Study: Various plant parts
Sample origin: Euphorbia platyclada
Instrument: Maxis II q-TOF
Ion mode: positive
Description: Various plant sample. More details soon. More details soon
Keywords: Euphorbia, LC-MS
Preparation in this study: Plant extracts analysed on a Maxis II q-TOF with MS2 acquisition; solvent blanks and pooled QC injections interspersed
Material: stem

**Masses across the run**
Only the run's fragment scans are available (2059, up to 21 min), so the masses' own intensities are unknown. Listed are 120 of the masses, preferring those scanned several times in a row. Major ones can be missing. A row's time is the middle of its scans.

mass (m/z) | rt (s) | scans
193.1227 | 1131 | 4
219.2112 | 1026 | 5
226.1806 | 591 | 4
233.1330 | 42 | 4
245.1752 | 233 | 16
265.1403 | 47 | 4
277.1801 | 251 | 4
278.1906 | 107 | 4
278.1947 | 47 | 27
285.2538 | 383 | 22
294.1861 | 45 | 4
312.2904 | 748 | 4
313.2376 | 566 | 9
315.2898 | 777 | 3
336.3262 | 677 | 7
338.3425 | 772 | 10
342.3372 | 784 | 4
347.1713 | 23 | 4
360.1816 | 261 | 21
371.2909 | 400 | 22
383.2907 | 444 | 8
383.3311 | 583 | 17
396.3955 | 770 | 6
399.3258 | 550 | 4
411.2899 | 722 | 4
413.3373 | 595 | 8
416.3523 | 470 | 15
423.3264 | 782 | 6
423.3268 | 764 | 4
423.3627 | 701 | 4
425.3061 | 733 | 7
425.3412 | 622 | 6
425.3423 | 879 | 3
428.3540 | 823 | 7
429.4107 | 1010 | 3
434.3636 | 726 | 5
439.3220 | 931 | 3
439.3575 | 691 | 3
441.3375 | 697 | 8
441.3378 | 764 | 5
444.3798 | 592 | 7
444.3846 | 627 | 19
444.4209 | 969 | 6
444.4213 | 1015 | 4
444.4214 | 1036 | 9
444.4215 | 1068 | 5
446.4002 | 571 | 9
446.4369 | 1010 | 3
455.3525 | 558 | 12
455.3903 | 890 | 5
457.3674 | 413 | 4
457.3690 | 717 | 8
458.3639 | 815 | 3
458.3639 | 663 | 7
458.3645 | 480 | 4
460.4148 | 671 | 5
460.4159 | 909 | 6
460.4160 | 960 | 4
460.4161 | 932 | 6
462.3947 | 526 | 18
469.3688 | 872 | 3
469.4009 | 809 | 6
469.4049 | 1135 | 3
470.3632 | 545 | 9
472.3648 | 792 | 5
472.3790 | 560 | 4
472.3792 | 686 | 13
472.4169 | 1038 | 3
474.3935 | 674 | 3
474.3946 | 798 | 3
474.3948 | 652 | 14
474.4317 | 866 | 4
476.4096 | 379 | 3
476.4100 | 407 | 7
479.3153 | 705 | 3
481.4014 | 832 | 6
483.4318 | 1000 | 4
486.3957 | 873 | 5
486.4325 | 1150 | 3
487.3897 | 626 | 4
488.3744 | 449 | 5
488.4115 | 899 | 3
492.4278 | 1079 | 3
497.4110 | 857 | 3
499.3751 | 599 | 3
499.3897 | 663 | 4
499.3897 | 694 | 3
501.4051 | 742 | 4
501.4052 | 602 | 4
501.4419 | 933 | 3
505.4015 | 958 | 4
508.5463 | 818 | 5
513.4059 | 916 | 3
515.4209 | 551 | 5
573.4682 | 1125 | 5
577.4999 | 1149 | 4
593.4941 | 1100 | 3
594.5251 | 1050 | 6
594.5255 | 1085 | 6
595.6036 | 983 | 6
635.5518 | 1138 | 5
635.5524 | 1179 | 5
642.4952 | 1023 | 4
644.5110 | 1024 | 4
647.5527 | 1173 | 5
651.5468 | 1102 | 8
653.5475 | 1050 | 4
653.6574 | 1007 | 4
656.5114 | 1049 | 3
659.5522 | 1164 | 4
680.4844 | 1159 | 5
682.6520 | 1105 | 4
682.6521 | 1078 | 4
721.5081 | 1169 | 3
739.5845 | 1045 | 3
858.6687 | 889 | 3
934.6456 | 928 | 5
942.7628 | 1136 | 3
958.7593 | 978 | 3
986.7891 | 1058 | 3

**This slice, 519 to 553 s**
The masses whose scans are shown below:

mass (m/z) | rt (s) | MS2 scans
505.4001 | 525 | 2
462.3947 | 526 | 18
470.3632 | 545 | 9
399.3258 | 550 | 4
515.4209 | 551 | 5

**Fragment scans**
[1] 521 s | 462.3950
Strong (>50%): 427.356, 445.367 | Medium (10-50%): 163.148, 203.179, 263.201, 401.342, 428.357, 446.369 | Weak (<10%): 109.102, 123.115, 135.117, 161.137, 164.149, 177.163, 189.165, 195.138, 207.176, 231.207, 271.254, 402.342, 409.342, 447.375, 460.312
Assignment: Ion C29H52NO3+, likely [M+NH4]+ of C29H48O3; structure open. A better scan would help confirm this.
Assigned peaks: m/z 109.102 C8H13+; m/z 195.138 C12H19O2+; m/z 207.176 C14H23O+; m/z 263.201 C17H27O2+; m/z 401.342 C27H45O2+ (loss of C2H7NO); m/z 409.342 C29H45O+ (loss of 2 H2O + NH3); m/z 427.356 C29H47O2+ (loss of H2O + NH3); m/z 445.367 C29H49O3+ (loss of NH3)

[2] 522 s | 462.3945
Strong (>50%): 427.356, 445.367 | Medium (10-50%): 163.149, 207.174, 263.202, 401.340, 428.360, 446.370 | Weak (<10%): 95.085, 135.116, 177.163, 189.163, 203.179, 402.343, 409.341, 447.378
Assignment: Ion C29H52NO3+, likely [M+NH4]+ of C29H48O3; structure open. A better scan would help confirm this.
Assigned peaks: m/z 95.085 C7H11+; m/z 207.174 C14H23O+; m/z 263.202 C17H27O2+; m/z 401.340 C27H45O2+ (loss of C2H7NO); m/z 409.341 C29H45O+ (loss of 2 H2O + NH3); m/z 427.356 C29H47O2+ (loss of H2O + NH3); m/z 445.367 C29H49O3+ (loss of NH3)

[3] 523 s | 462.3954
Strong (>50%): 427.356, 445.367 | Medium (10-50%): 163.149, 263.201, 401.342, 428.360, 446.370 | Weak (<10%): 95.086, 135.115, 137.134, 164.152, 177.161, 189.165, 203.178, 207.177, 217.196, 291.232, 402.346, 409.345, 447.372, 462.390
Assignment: Ion C29H52NO3+, likely [M+NH4]+ of C29H48O3; structure open. A better scan would help confirm this.
Assigned peaks: m/z 95.086 C7H11+; m/z 217.196 C16H25+; m/z 263.201 C17H27O2+; m/z 291.232 C19H31O2+; m/z 401.342 C27H45O2+ (loss of C2H7NO); m/z 409.345 C29H45O+ (loss of 2 H2O + NH3); m/z 427.356 C29H47O2+ (loss of H2O + NH3); m/z 445.367 C29H49O3+ (loss of NH3); m/z 462.390 C29H52NO3+ precursor

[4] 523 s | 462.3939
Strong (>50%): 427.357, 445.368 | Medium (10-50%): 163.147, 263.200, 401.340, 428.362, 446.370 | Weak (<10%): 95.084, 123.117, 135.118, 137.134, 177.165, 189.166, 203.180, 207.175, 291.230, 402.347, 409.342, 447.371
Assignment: Ion formula C29H52NO3+; adduct and structure open. A better scan would help confirm this.
Assigned peaks: m/z 95.084 C7H11+; m/z 207.175 C14H23O+; m/z 263.200 C17H27O2+; m/z 291.230 C19H31O2+; m/z 401.340 C27H45O2+ (loss of C2H7NO); m/z 409.342 C29H45O+ (loss of 2 H2O + NH3); m/z 427.357 C29H47O2+ (loss of H2O + NH3); m/z 445.368 C29H49O3+ (loss of NH3)

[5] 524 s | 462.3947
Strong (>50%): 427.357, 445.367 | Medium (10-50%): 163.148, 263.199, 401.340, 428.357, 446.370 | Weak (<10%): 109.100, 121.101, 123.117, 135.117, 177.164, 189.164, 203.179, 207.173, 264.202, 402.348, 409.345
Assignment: Ion C29H52NO3+, likely [M+NH4]+ of C29H48O3; structure open. A better scan would help confirm this.
Assigned peaks: m/z 109.100 C8H13+; m/z 207.173 C14H23O+; m/z 263.199 C17H27O2+; m/z 401.340 C27H45O2+ (loss of C2H7NO); m/z 409.345 C29H45O+ (loss of 2 H2O + NH3); m/z 427.357 C29H47O2+ (loss of H2O + NH3); m/z 445.367 C29H49O3+ (loss of NH3)

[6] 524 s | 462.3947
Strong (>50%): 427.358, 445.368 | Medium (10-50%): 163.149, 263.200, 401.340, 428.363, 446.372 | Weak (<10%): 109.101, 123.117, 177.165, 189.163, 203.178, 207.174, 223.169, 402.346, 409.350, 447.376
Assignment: Ion formula C29H52NO3+; adduct and structure open. A better scan would help confirm this.
Assigned peaks: m/z 109.101 C8H13+; m/z 207.174 C14H23O+; m/z 223.169 C14H23O2+; m/z 263.200 C17H27O2+; m/z 401.340 C27H45O2+ (loss of C2H7NO); m/z 409.350 C29H45O+ (loss of 2 H2O + NH3); m/z 427.358 C29H47O2+ (loss of H2O + NH3); m/z 445.368 C29H49O3+ (loss of NH3)

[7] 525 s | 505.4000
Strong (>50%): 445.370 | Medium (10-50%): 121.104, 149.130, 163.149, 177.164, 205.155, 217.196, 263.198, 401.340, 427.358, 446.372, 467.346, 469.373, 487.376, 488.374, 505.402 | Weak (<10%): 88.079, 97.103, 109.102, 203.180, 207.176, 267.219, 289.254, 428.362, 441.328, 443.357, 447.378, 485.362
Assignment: Formula candidates: C30H53N2O4+, score 0.82. Assuming C30H53N2O4+: assigned ions: 488.374 C30H50NO4+, 469.373 C30H49N2O2+, 445.370 C29H49O3+, 427.358 C29H47O2+, 289.254 C20H33O+, 217.196 C16H25+, 207.176 C14H23O+, 205.155 C9H21N2O3+, 109.102 C8H13+. Precursor loses NH3 to 488.374.

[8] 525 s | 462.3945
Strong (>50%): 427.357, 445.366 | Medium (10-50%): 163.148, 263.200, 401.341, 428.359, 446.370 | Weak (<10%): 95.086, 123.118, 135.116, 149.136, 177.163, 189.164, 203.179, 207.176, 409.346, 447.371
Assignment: Ion formula C29H52NO3+; adduct and structure open. A better scan would help confirm this.
Assigned peaks: m/z 95.086 C7H11+; m/z 207.176 C14H23O+; m/z 263.200 C17H27O2+; m/z 401.341 C27H45O2+ (loss of C2H7NO); m/z 409.346 C29H45O+ (loss of 2 H2O + NH3); m/z 427.357 C29H47O2+ (loss of H2O + NH3); m/z 445.366 C29H49O3+ (loss of NH3)

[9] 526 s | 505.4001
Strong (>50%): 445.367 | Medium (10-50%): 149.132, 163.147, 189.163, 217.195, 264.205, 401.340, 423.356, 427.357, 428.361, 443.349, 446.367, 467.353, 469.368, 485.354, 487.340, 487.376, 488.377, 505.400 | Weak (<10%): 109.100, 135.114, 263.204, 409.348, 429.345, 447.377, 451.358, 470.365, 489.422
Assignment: Ion formula probably C30H53N2O4+.
Assigned peaks: m/z 109.100 C8H13+; m/z 217.195 C16H25+; m/z 409.348 C29H45O+; m/z 423.356 C25H47N2O3+ (loss of C5H6O); m/z 429.345 C27H45N2O2+ (loss of C3H8O2); m/z 443.349 C29H47O3+ (loss of CH6N2O); m/z 445.367 C29H49O3+ (loss of CH4N2O); m/z 446.367 C28H48NO3+ (loss of C2H5NO); m/z 470.365 C30H48NO3+ (loss of H2O + NH3); m/z 505.400 C30H53N2O4+ precursor

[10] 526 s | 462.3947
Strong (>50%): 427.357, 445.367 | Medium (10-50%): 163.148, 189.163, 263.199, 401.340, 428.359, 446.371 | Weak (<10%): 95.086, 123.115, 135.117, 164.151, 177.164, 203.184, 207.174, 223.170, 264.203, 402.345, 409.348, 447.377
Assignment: Ion formula C29H52NO3+; adduct and structure open. A better scan would help confirm this.
Assigned peaks: m/z 95.086 C7H11+; m/z 207.174 C14H23O+; m/z 223.170 C14H23O2+; m/z 263.199 C17H27O2+; m/z 401.340 C27H45O2+ (loss of C2H7NO); m/z 409.348 C29H45O+ (loss of 2 H2O + NH3); m/z 427.357 C29H47O2+ (loss of H2O + NH3); m/z 445.367 C29H49O3+ (loss of NH3)

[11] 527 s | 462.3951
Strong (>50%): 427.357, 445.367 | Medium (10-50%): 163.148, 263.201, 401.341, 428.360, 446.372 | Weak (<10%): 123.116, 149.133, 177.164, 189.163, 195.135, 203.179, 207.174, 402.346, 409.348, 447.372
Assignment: Ion C29H52NO3+, likely [M+NH4]+ of C29H48O3; structure open. A better scan would help confirm this.
Assigned peaks: m/z 207.174 C14H23O+; m/z 263.201 C17H27O2+; m/z 401.341 C27H45O2+ (loss of C2H7NO); m/z 409.348 C29H45O+ (loss of 2 H2O + NH3); m/z 427.357 C29H47O2+ (loss of H2O + NH3); m/z 445.367 C29H49O3+ (loss of NH3)

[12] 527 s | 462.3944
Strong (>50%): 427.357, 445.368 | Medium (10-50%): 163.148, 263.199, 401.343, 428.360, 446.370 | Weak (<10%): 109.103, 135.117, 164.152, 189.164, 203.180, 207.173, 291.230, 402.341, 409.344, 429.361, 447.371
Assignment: Ion formula C29H52NO3+; adduct and structure open. A better scan would help confirm this.
Assigned peaks: m/z 109.103 C8H13+; m/z 207.173 C14H23O+; m/z 263.199 C17H27O2+; m/z 291.230 C19H31O2+; m/z 401.343 C27H45O2+ (loss of C2H7NO); m/z 402.341 C26H44NO2+ (loss of C3H8O); m/z 409.344 C29H45O+ (loss of 2 H2O + NH3); m/z 427.357 C29H47O2+ (loss of H2O + NH3); m/z 445.368 C29H49O3+ (loss of NH3)

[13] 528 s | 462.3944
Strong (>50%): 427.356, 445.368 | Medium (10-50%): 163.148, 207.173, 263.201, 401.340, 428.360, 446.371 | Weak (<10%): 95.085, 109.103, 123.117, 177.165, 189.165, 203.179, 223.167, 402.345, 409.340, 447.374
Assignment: Ion formula C29H52NO3+; adduct and structure open. A better scan would help confirm this.
Assigned peaks: m/z 95.085 C7H11+; m/z 207.173 C14H23O+; m/z 223.167 C14H23O2+; m/z 263.201 C17H27O2+; m/z 401.340 C27H45O2+ (loss of C2H7NO); m/z 427.356 C29H47O2+ (loss of H2O + NH3); m/z 445.368 C29H49O3+ (loss of NH3)

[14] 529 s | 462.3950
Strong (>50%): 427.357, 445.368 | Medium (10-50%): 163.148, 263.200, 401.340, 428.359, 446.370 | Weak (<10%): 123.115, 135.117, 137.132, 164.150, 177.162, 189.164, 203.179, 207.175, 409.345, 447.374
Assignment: Ion formula C29H52NO3+; adduct and structure open. A better scan would help confirm this.
Assigned peaks: m/z 207.175 C14H23O+; m/z 263.200 C17H27O2+; m/z 401.340 C27H45O2+ (loss of C2H7NO); m/z 409.345 C29H45O+ (loss of 2 H2O + NH3); m/z 427.357 C29H47O2+ (loss of H2O + NH3); m/z 445.368 C29H49O3+ (loss of NH3)

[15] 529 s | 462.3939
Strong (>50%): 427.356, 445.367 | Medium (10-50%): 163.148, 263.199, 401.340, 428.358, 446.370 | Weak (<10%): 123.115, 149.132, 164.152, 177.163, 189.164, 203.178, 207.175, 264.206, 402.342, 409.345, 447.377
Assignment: Ion formula C29H52NO3+; adduct and structure open. A better scan would help confirm this.
Assigned peaks: m/z 207.175 C14H23O+; m/z 263.199 C17H27O2+; m/z 401.340 C27H45O2+ (loss of C2H7NO); m/z 409.345 C29H45O+ (loss of 2 H2O + NH3); m/z 427.356 C29H47O2+ (loss of H2O + NH3); m/z 445.367 C29H49O3+ (loss of NH3)

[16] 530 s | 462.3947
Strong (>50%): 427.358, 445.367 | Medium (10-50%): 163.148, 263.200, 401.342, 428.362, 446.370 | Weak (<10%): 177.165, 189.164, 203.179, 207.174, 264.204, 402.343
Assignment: Ion formula C29H52NO3+; adduct and structure open. A better scan would help confirm this.
Assigned peaks: m/z 207.174 C14H23O+; m/z 263.200 C17H27O2+; m/z 401.342 C27H45O2+ (loss of C2H7NO); m/z 427.358 C29H47O2+ (loss of H2O + NH3); m/z 445.367 C29H49O3+ (loss of NH3)

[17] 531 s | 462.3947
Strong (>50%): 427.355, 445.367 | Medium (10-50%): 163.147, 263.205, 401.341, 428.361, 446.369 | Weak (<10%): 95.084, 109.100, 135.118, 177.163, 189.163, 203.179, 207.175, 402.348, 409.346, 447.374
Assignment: Ion C29H52NO3+, likely [M+NH4]+ of C29H48O3; structure open. A better scan would help confirm this.
Assigned peaks: m/z 95.084 C7H11+; m/z 109.100 C8H13+; m/z 207.175 C14H23O+; m/z 401.341 C27H45O2+ (loss of C2H7NO); m/z 409.346 C29H45O+ (loss of 2 H2O + NH3); m/z 427.355 C29H47O2+ (loss of H2O + NH3); m/z 445.367 C29H49O3+ (loss of NH3)

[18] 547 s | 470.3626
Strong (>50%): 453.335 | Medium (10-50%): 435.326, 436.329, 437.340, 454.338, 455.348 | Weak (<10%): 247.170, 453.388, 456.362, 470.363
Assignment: Ion C30H48NO3+, likely [M+NH4]+ of C30H44O3; structure open.
Assigned peaks: m/z 247.170 C16H23O2+; m/z 435.326 C30H43O2+ (loss of H2O + NH3); m/z 453.335 C30H45O3+ (loss of NH3); m/z 470.363 C30H48NO3+ precursor

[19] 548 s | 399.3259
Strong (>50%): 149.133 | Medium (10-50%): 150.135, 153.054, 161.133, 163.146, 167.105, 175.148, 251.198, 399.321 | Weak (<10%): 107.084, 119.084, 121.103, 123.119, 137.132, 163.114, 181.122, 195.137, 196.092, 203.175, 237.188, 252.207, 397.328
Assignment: Ion C27H43O2+, likely [M+H]+ of C27H42O2; structure open. A better scan would help confirm this.
Assigned peaks: m/z 107.084 C8H11+; m/z 119.084 C9H11+; m/z 161.133 C12H17+; m/z 167.105 C10H15O2+; m/z 175.148 C13H19+; m/z 181.122 C11H17O2+; m/z 195.137 C12H19O2+; m/z 251.198 C16H27O2+; m/z 399.321 C27H43O2+ precursor

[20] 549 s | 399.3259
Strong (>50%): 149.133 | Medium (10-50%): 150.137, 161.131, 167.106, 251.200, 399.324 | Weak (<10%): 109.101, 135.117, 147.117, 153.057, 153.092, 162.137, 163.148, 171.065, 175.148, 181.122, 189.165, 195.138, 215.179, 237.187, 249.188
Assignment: Ion C27H43O2+, likely [M+H]+ of C27H42O2; structure open. A better scan would help confirm this.
Assigned peaks: m/z 109.101 C8H13+; m/z 147.117 C11H15+; m/z 153.092 C9H13O2+; m/z 161.131 C12H17+; m/z 167.106 C10H15O2+; m/z 175.148 C13H19+; m/z 181.122 C11H17O2+; m/z 195.138 C12H19O2+; m/z 215.179 C16H23+; m/z 237.187 C15H25O2+; m/z 251.200 C16H27O2+

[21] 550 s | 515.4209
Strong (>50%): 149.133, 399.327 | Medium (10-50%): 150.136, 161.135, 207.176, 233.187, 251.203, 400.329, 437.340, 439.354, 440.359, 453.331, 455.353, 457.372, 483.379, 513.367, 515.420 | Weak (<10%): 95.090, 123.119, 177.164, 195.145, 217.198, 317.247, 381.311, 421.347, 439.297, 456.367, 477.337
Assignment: Ion formula probably C32H55N2O3+.
Assigned peaks: m/z 207.176 C14H23O+; m/z 317.247 C21H33O2+; m/z 399.327 C27H43O2+; m/z 421.347 C30H45O+; m/z 437.340 C30H45O2+; m/z 439.354 C30H47O2+ (loss of C2H8N2O); m/z 455.353 C30H47O3+ (loss of C2H8N2); m/z 457.372 C30H49O3+ (loss of C2H6N2); m/z 515.420 C32H55N2O3+ precursor

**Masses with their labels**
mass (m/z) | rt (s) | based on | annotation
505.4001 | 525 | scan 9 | tentatively C30H53N2O4+
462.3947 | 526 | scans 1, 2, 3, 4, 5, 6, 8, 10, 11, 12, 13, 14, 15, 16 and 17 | probably C29H48O3 [M+NH4]+
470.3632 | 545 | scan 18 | probably C30H44O3 [M+NH4]+
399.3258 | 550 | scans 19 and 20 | probably C27H42O2 [M+H]+
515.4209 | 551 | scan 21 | tentatively C32H55N2O3+